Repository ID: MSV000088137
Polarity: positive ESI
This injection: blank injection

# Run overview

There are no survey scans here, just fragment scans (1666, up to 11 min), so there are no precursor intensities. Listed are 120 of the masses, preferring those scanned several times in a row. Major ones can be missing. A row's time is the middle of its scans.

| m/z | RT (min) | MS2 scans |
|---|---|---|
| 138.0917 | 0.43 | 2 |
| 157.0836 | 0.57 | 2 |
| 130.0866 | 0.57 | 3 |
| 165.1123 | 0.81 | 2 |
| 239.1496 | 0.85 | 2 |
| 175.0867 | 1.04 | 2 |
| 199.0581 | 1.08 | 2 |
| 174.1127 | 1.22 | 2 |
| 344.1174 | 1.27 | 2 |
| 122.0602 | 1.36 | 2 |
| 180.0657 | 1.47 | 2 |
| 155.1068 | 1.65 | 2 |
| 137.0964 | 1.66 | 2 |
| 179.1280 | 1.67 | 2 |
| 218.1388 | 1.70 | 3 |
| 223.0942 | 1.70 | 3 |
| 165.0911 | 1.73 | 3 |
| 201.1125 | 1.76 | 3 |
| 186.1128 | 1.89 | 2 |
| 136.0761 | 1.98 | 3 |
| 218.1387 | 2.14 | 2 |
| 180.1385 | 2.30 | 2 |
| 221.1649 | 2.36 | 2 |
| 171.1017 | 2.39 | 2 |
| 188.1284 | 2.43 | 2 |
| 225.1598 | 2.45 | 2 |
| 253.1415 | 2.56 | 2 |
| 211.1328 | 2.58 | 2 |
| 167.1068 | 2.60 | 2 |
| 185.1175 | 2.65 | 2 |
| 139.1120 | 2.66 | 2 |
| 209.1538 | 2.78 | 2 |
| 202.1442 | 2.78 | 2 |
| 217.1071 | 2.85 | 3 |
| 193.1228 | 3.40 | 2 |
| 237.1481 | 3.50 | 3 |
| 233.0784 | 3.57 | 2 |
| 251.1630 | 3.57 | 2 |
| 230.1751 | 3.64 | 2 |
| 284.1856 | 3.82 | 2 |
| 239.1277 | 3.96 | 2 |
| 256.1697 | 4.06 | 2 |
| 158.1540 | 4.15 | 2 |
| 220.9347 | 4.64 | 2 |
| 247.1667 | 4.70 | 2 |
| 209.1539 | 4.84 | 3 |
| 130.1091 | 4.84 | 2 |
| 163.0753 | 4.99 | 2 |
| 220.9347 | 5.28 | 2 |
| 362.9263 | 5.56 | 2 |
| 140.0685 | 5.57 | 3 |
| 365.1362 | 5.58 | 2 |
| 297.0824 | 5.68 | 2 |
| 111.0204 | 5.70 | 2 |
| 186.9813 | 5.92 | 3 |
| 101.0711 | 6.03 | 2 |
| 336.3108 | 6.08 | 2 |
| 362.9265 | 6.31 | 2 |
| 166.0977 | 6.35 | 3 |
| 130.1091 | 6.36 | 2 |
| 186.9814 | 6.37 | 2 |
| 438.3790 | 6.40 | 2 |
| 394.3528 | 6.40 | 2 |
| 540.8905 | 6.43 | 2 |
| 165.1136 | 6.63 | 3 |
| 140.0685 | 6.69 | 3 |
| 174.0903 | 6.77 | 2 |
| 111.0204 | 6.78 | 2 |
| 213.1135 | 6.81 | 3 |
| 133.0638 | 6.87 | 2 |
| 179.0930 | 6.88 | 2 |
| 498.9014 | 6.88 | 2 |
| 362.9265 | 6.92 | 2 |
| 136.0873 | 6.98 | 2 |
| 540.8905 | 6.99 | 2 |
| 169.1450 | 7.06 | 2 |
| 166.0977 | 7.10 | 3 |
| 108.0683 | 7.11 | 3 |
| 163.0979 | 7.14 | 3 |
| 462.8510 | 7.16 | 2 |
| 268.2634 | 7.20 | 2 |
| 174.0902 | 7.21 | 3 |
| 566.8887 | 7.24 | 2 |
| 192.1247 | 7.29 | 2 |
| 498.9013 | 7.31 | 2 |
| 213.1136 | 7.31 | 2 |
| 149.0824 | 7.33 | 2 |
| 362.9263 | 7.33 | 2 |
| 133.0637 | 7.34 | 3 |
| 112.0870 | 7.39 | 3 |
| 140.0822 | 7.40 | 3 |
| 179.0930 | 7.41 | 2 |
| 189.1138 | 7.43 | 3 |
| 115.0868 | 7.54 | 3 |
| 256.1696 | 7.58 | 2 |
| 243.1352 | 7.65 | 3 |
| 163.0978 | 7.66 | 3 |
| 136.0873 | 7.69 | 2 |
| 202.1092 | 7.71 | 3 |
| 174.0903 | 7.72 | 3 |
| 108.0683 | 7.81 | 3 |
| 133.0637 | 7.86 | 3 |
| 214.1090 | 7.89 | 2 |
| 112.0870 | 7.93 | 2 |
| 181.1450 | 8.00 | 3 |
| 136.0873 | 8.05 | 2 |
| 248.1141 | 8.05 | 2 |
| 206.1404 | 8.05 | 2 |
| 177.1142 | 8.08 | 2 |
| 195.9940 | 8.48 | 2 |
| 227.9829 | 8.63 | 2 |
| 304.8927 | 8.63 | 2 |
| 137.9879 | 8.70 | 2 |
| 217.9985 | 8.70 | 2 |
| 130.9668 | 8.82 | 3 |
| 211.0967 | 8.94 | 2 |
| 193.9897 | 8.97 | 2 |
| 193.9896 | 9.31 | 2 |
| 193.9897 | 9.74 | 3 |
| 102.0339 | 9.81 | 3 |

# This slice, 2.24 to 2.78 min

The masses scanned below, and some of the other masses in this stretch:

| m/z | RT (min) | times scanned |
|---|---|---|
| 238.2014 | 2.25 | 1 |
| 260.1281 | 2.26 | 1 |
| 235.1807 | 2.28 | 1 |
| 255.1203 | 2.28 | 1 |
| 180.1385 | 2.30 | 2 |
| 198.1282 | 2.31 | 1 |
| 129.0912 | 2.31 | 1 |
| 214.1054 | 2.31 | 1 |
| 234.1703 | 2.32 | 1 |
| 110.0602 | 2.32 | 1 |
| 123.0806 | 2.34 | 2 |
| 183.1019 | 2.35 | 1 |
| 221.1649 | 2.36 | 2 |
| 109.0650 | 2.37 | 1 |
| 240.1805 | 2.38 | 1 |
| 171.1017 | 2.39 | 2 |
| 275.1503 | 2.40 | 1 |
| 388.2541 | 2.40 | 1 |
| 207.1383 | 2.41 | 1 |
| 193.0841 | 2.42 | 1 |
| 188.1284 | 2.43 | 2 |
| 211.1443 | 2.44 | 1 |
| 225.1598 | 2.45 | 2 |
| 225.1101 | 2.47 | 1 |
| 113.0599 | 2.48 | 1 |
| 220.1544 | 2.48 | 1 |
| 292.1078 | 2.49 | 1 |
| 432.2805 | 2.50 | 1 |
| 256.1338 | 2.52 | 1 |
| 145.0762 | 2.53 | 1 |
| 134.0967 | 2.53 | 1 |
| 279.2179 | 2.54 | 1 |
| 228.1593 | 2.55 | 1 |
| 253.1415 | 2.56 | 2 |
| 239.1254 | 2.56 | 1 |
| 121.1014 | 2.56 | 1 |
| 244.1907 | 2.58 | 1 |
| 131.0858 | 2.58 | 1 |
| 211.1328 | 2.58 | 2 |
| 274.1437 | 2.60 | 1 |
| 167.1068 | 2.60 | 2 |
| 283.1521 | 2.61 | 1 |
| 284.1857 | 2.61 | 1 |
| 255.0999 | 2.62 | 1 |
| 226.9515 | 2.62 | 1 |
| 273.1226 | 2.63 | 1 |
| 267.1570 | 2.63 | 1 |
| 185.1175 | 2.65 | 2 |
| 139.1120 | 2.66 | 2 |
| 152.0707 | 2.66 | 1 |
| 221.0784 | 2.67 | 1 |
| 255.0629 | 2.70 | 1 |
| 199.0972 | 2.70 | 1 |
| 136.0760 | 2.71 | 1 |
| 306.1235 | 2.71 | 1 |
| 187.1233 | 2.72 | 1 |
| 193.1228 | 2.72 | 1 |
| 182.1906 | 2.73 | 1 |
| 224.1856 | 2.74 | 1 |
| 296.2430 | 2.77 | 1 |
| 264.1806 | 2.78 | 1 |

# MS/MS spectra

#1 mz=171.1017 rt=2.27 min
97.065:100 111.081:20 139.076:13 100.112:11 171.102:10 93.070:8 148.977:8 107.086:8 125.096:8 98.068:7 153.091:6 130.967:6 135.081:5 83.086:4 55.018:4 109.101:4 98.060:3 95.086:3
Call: Composition C9H15O3+; not identified further.
Peaks:
  m/z 171.102 C9H15O3+ (precursor)
  m/z 153.091 C9H13O2+ (loss of H2O)
  m/z 139.076 C8H11O2+ (loss of CH4O)
  m/z 135.081 C9H11O+ (loss of 2 H2O)
  m/z 125.096 C8H13O+ (loss of CH2O2)
  m/z 111.081 C7H11O+ (loss of C2H4O2)
  m/z 107.086 C8H11+ (loss of CH2O2 + H2O)
  m/z 97.065 C6H9O+ (loss of C3H6O2)
  m/z 93.070 C7H9+ (loss of C2H6O3)
  m/z 83.086 C6H11+ (loss of C3H4O3)
  m/z 55.018 C3H3O+ (loss of C6H12O2)

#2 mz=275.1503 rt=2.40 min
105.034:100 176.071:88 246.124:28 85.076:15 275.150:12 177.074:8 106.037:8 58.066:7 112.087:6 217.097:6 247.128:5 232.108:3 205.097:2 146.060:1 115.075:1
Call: Formula candidates: C14H19N4O2+ 0.87. The first would be C14H18N4O2 as [M+H]+. Under C14H19N4O2+: fragments: 246.124 C13H16N3O2+, 217.097 C12H13N2O2+, 176.071 C10H10NO2+, 112.087 C5H10N3+, 105.034 C7H5O+, 85.076 C4H9N2+, 58.066 C3H8N+. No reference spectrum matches.

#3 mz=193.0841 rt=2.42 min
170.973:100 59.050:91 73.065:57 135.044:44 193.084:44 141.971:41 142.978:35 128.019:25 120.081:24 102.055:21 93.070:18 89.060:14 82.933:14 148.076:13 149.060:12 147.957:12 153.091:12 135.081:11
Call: By mass alone: 120.081 C8H10N+, 93.070 C7H9+, 89.060 C4H9O2+, 73.065 C4H9O+, 59.050 C3H7O+. Possible markers: 120.081 (phenylalanine immonium). No formula scored well. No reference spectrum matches.

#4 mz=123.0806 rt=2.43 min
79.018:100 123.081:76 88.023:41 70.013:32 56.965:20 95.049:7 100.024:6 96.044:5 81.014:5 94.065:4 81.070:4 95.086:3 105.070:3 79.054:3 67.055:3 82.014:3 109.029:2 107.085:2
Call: Likely formula C8H10O ([M+H]+, ion C8H11O+).
Peaks:
  m/z 123.081 C8H11O+ (precursor)
  m/z 95.049 C6H7O+ (loss of C2H4)
  m/z 79.018 C5H3O+ (loss of C3H8)

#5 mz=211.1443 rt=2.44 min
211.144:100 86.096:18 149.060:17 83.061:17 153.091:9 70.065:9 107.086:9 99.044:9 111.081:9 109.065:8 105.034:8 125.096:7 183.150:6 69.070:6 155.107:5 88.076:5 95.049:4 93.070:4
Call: Likely formula C11H18N2O2 ([M+H]+, ion C11H19N2O2+).
Peaks:
  m/z 211.144 C11H19N2O2+ (precursor)
  m/z 183.150 C10H19N2O+ (loss of CO)
  m/z 155.107 C9H15O2+ (loss of C2H4N2)
  m/z 153.091 C9H13O2+ (loss of C2H6N2)
  m/z 125.096 C8H13O+ (loss of C3H6N2O)
  m/z 111.081 C7H11O+ (loss of C4H8N2O)
  m/z 109.065 C7H9O+ (loss of C4H10N2O)
  m/z 107.086 C8H11+ (loss of C3H8N2O2)
  m/z 105.034 C7H5O+
  m/z 99.044 C5H7O2+ (loss of C6H12N2)
  m/z 95.049 C6H7O+ (loss of C5H12N2O)
  m/z 93.070 C7H9+ (loss of C4H10N2O2)
  m/z 88.076 C4H10NO+ (loss of C7H9NO)
  m/z 86.096 C5H12N+ (loss of C6H7NO2)
  m/z 83.061 C4H7N2+ (loss of C7H12O2)
  m/z 70.065 C4H8N+ (loss of C7H11NO2)
  m/z 69.070 C5H9+ (loss of C6H10N2O2)

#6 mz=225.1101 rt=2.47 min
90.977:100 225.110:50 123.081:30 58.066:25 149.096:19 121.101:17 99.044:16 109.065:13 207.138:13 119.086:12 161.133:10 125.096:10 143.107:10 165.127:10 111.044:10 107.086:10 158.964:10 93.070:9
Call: Tentative composition C10H18NaO4+. This ion alone may not settle the call.

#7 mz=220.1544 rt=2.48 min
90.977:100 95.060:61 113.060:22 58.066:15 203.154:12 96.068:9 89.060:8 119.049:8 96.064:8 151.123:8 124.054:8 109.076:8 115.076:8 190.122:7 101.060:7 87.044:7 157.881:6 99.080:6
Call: Composition C10H22NO4+; not identified further. This scan alone may not settle the call. Much of the strong signal is not assigned to this ion.

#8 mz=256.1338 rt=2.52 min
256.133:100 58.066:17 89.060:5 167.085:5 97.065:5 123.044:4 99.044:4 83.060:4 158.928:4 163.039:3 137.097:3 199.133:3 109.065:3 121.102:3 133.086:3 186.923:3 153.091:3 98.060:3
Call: Likely formula C16H17NO2 ([M+H]+, ion C16H18NO2+).
Peaks:
  m/z 256.133 C16H18NO2+ (precursor)
  m/z 167.085 C13H11+ (loss of C3H7NO2)
  m/z 153.091 C9H13O2+ (loss of C7H5N)
  m/z 137.097 C9H13O+ (loss of C7H5NO)
  m/z 123.044 C7H7O2+ (loss of C9H11N)
  m/z 121.102 C9H13+ (loss of C7H5NO2)
  m/z 109.065 C7H9O+ (loss of C9H9NO)
  m/z 99.044 C5H7O2+ (loss of C11H11N)
  m/z 98.060 C5H8NO+ (loss of C11H10O)
  m/z 97.065 C6H9O+ (loss of C10H9NO)
  m/z 58.066 C3H8N+ (loss of C13H10O2)

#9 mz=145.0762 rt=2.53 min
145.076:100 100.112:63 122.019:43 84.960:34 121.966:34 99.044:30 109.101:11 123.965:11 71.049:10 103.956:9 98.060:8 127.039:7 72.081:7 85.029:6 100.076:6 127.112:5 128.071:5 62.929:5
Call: Tentative composition C9H9N2+. The call may need more than this one scan. Much of the strong signal is not assigned to this ion.

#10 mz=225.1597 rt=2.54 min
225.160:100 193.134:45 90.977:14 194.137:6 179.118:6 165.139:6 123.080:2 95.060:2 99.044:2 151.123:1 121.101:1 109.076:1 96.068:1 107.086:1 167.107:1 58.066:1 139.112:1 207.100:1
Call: Likely formula C12H20N2O2 ([M+H]+, ion C12H21N2O2+). This scan alone may not settle the call.
Peaks:
  m/z 225.160 C12H21N2O2+ (precursor)
  m/z 193.134 C11H17N2O+ (loss of CH4O)
  m/z 179.118 C10H15N2O+ (loss of C2H6O)
  m/z 165.139 C10H17N2+ (loss of C2H4O2)
  m/z 123.080 C8H11O+ (loss of C4H10N2O)

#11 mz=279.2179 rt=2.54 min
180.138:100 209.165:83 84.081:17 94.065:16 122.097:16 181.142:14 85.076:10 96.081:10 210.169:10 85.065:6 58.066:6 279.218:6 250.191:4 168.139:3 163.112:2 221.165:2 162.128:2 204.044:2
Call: Likely formula C15H26N4O ([M+H]+, ion C15H27N4O+).
Peaks:
  m/z 279.218 C15H27N4O+ (precursor)
  m/z 209.165 C12H21N2O+ (loss of C3H6N2)
  m/z 180.138 C11H18NO+ (loss of C4H9N3)
  m/z 122.097 C8H12N+ (loss of C7H15N3O)
  m/z 96.081 C6H10N+ (loss of C9H17N3O)
  m/z 94.065 C6H8N+ (loss of C9H19N3O)
  m/z 85.076 C4H9N2+ (loss of C11H18N2O)
  m/z 85.065 C5H9O+ (loss of C10H18N4)
  m/z 84.081 C5H10N+ (loss of C10H17N3O)
  m/z 58.066 C3H8N+

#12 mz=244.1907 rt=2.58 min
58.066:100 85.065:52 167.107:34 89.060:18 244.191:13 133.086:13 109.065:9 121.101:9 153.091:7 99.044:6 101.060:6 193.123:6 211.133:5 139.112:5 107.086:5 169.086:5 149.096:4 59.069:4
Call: Composition C13H26NO3+; not identified further.
Peaks:
  m/z 244.191 C13H26NO3+ (precursor)
  m/z 167.107 C10H15O2+
  m/z 149.096 C10H13O+
  m/z 139.112 C9H15O+ (loss of C4H11NO2)
  m/z 121.101 C9H13+
  m/z 109.065 C7H9O+
  m/z 107.086 C8H11+
  m/z 101.060 C5H9O2+ (loss of C8H17NO)
  m/z 99.044 C5H7O2+ (loss of C8H19NO)
  m/z 85.065 C5H9O+ (loss of C8H17NO2)

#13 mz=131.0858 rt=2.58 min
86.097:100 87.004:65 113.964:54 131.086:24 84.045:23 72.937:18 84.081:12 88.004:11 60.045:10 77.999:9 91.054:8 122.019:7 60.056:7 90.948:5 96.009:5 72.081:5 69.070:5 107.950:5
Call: By mass alone: 91.054 C7H7+. No formula scored well. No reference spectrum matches.

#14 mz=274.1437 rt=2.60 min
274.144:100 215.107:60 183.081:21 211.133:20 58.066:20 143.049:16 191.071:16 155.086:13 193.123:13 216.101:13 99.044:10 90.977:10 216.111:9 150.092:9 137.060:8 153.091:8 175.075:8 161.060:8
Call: Likely formula C16H19NO3 ([M+H]+, ion C16H20NO3+).
Chance of each structure for C16H19NO3 [M+H]+:
  COc1cc(C23C=CC(=O)CC2N(C)CC3)ccc1O: 30%
  COc1cc2c(cc1O)CN1CCC23CCC(=O)CC13: 5%
  not listed: 65%
Peaks:
  m/z 274.144 C16H20NO3+ (precursor)
  m/z 216.101 C13H14NO2+ (loss of C3H6O)
  m/z 215.107 C14H15O2+ (loss of C2H5NO)
  m/z 193.123 C12H17O2+ (loss of C4H3NO)
  m/z 191.071 C11H11O3+ (loss of C5H9N)
  m/z 183.081 C13H11O+ (loss of C3H9NO2)
  m/z 175.075 C11H11O2+ (loss of C5H9NO)
  m/z 161.060 C10H9O2+ (loss of C6H11NO)
  m/z 155.086 C12H11+ (loss of C4H9NO3)
  m/z 153.091 C9H13O2+ (loss of C7H7NO)
  m/z 150.092 C9H12NO+ (loss of C7H8O2)
  m/z 143.049 C10H7O+ (loss of C6H13NO2)
  m/z 137.060 C8H9O2+ (loss of C8H11NO)
  m/z 99.044 C5H7O2+ (loss of C11H13NO)
  m/z 58.066 C3H8N+

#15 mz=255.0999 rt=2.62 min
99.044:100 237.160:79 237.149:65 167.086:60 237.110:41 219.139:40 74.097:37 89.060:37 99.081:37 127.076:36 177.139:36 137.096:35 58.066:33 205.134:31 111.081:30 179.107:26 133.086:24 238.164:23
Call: By mass alone: 127.076 C7H11O2+, 111.081 C7H11O+, 89.060 C4H9O2+, 74.097 C4H12N+, 58.066 C3H8N+. Possible markers: 89.060 (polyethylene glycol unit). No formula scored well. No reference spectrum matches.

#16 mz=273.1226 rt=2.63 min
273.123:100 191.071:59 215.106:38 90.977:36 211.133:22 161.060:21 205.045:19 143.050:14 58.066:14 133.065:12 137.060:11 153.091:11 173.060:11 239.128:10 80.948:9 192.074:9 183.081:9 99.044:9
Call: By mass alone: 58.066 C3H8N+. No formula scored well. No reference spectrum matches.

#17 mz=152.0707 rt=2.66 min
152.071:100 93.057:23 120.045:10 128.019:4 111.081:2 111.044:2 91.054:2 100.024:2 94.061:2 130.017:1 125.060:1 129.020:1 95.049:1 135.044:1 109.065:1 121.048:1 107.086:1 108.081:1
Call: Likely formula C8H9NO2 ([M+H]+, ion C8H10NO2+).
Chance of each structure for C8H9NO2 [M+H]+:
  Methyl 3-aminobenzoate, COC(=O)c1cccc(N)c1: 16%
  Methyl 4-aminobenzoate, COC(=O)c1ccc(N)cc1: 6%
  not listed: 78%
Peaks:
  m/z 152.071 C8H10NO2+ (precursor)
  m/z 125.060 C7H9O2+ (loss of HCN)
  m/z 120.045 C7H6NO+ (loss of CH4O)
  m/z 111.044 C6H7O2+ (loss of C2H3N)
  m/z 95.049 C6H7O+ (loss of C2H3NO)
  m/z 93.057 C6H7N+•
  m/z 91.054 C7H7+ (loss of CH3NO2)

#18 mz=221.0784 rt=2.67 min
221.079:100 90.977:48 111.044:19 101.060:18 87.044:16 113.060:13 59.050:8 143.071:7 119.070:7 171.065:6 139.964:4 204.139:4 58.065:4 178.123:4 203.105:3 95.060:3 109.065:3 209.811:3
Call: Tentative composition C10H14NaO4+. This ion alone may not settle the call.
Peaks:
  m/z 221.079 C10H14NaO4+ (precursor)
  m/z 171.065 C8H11O4+ (loss of C2H3Na)
  m/z 143.071 C7H11O3+ (loss of C3H3NaO)
  m/z 119.070 C5H11O3+ (loss of C5H3NaO)
  m/z 113.060 C6H9O2+ (loss of C4H5NaO2)
  m/z 111.044 C6H7O2+ (loss of C4H7NaO2)
  m/z 109.065 C7H9O+ (loss of C3H5NaO3)
  m/z 101.060 C5H9O2+ (loss of C5H5NaO2)
  m/z 87.044 C4H7O2+ (loss of C6H7NaO2)
  m/z 59.050 C3H7O+ (loss of C7H7NaO3)

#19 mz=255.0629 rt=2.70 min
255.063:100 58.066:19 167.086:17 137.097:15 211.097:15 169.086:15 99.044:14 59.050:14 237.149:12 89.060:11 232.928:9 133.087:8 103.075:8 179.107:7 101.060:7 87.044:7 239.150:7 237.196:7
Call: Tentative composition C10H16KO5+. This ion alone may not settle the call.
Peaks:
  m/z 255.063 C10H16KO5+ (precursor)
  m/z 169.086 C9H13O3+ (loss of CH3KO2)
  m/z 137.097 C9H13O+ (loss of CH3KO4)
  m/z 133.087 C6H13O3+ (loss of C4H3KO2)
  m/z 103.075 C5H11O2+ (loss of C5H5KO3)
  m/z 101.060 C5H9O2+ (loss of C5H7KO3)
  m/z 99.044 C5H7O2+ (loss of C5H9KO3)
  m/z 89.060 C4H9O2+ (loss of C6H7KO3)
  m/z 87.044 C4H7O2+ (loss of C6H9KO3)
  m/z 59.050 C3H7O+ (loss of C7H9KO4)

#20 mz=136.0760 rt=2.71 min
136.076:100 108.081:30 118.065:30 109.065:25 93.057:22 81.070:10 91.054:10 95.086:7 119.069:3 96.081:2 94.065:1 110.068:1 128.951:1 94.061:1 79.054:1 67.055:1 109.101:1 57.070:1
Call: Composition C8H10NO+; not identified further.
Peaks:
  m/z 136.076 C8H10NO+ (precursor)
  m/z 118.065 C8H8N+ (loss of H2O)
  m/z 109.065 C7H9O+ (loss of HCN)
  m/z 108.081 C7H10N+ (loss of CO)
  m/z 94.065 C6H8N+ (loss of C2H2O)
  m/z 93.057 C6H7N+•
  m/z 91.054 C7H7+ (loss of CH3NO)
  m/z 81.070 C6H9+ (loss of C2HNO)

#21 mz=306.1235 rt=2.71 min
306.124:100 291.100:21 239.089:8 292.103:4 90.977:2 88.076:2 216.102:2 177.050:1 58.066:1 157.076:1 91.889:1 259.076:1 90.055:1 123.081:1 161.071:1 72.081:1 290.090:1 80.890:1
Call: By mass alone: 157.076 C10H9N2+, 88.076 C4H10NO+, 58.066 C3H8N+. No formula scored well. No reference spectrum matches.

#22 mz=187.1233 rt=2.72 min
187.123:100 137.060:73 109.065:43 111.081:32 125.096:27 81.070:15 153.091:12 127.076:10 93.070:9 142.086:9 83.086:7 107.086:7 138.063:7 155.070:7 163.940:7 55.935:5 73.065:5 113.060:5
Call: By mass alone: 107.086 C8H11+, 93.070 C7H9+, 83.086 C6H11+, 81.070 C6H9+. No formula scored well. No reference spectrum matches.

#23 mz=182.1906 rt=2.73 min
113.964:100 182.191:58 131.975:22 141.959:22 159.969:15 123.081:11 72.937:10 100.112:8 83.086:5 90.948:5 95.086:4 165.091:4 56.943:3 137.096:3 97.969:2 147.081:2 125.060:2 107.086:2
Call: Tentative composition C12H24N+. Much of the strong signal is not assigned to this ion.

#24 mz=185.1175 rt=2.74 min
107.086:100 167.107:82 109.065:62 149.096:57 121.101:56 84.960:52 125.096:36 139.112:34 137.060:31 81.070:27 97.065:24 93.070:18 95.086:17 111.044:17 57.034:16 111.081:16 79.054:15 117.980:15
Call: Likely formula C10H16O3 ([M+H]+, ion C10H17O3+).
Chance of each structure for C10H16O3 [M+H]+:
  3-isopropenyl-6-oxoheptanoic acid, C=C(C)C(CCC(C)=O)CC(=O)O: 16%
  CC(=O)CCCCC1CCC(=O)O1 (in silico): 8%
  not listed: 76%
Peaks:
  m/z 167.107 C10H15O2+ (loss of H2O)
  m/z 149.096 C10H13O+ (loss of 2 H2O)
  m/z 139.112 C9H15O+ (loss of CH2O2)
  m/z 137.060 C8H9O2+
  m/z 125.096 C8H13O+ (loss of C2H4O2)
  m/z 121.101 C9H13+ (loss of CH2O2 + H2O)
  m/z 111.081 C7H11O+ (loss of C3H6O2)
  m/z 111.044 C6H7O2+ (loss of C4H10O)
  m/z 109.065 C7H9O+ (loss of C3H8O2)
  m/z 107.086 C8H11+ (loss of C2H6O3)
  m/z 97.065 C6H9O+ (loss of C4H8O2)
  m/z 95.086 C7H11+ (loss of C3H6O3)
  m/z 93.070 C7H9+ (loss of C3H8O3)
  m/z 81.070 C6H9+ (loss of C4H8O3)
  m/z 79.054 C6H7+ (loss of C4H10O3)
  m/z 57.034 C3H5O+ (loss of C7H12O2)

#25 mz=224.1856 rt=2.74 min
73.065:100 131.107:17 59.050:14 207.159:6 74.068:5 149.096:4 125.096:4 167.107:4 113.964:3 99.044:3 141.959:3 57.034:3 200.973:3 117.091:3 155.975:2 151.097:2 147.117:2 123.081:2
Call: Likely formula C10H22O4 ([M+NH4]+, ion C10H26NO4+). Likely class: Organooxygen compounds.
Chance of each structure for C10H22O4 [M+NH4]+:
  COCC(C)OCC(C)OCC(C)O: 25%
  not listed: 75%
Peaks:
  m/z 207.159 C10H23O4+ (loss of NH3)
  m/z 131.107 C7H15O2+
  m/z 125.096 C8H13O+
  m/z 73.065 C4H9O+
  m/z 59.050 C3H7O+

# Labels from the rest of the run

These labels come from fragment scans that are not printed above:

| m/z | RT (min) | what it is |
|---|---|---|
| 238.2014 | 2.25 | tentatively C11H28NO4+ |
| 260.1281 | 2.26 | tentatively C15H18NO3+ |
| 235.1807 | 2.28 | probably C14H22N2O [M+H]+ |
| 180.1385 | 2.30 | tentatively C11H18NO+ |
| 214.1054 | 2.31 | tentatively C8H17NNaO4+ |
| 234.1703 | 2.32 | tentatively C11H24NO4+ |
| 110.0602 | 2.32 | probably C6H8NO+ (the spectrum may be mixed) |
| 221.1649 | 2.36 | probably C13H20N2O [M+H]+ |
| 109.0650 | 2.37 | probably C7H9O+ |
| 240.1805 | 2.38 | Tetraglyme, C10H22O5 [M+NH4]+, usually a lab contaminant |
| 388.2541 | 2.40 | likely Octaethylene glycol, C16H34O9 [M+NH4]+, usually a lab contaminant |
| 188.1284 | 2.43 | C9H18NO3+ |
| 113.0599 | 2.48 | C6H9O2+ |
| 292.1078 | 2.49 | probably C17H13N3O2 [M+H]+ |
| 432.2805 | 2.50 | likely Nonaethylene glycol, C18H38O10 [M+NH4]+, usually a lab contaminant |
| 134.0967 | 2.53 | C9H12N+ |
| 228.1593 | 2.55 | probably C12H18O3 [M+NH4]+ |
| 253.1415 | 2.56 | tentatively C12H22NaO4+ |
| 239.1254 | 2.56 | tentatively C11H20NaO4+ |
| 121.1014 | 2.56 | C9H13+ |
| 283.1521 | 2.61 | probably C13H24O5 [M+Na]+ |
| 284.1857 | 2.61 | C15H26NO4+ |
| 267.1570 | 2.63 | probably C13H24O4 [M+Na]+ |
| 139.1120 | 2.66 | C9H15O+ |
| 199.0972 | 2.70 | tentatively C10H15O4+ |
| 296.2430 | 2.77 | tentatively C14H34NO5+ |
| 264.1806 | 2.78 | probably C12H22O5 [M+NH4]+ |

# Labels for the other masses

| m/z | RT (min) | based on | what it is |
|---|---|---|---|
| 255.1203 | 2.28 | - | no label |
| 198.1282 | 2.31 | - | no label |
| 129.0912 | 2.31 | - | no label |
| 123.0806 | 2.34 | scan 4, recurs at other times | probably C8H10O [M+H]+ (perhaps background, or a peak's tail) |
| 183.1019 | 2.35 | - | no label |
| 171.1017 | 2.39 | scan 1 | C9H15O3+ |
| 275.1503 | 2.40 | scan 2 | no label |
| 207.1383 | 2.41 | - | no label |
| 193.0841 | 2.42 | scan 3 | no label |
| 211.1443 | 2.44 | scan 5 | probably C11H18N2O2 [M+H]+ |
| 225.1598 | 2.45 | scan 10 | probably C12H20N2O2 [M+H]+ |
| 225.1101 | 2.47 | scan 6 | tentatively C10H18NaO4+ |
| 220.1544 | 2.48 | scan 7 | probably C10H22NO4+ (the spectrum may be mixed) |
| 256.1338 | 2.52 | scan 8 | probably C16H17NO2 [M+H]+ |
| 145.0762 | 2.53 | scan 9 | tentatively C9H9N2+ (the spectrum may be mixed) |
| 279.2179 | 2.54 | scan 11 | probably C15H26N4O [M+H]+ |
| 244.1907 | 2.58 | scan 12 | C13H26NO3+ |
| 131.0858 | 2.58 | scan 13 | no label |
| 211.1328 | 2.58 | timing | probably [M+H]+ of the molecule that gives 228.1593 (C12H18O3) |
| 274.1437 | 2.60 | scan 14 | probably C16H19NO3 [M+H]+ |
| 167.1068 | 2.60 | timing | probably [M+H-H2O]+ of the molecule that gives 185.1175 (C10H16O3) |
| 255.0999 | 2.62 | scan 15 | no label |
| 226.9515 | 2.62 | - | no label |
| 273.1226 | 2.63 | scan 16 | no label |
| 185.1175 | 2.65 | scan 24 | probably C10H16O3 [M+H]+ |
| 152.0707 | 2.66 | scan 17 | probably C8H9NO2 [M+H]+ |
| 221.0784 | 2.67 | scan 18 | tentatively C10H14NaO4+ |
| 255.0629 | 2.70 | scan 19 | tentatively C10H16KO5+ |
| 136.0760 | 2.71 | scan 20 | C8H10NO+ |
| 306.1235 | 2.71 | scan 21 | no label |
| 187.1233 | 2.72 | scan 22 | no label |
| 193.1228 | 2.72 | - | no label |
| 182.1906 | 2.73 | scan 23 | tentatively C12H24N+ (the spectrum may be mixed) |
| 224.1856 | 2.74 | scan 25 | probably C10H22O4 [M+NH4]+ |

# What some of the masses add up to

- At 2.55 min, 2 masses probably come from one molecule, C12H18O3: 228.1593 [M+NH4]+ and 211.1328 [M+H]+.
- At 2.65 min, 2 masses probably come from one molecule, C10H16O3: 185.1175 [M+H]+ and 167.1068 [M+H-H2O]+.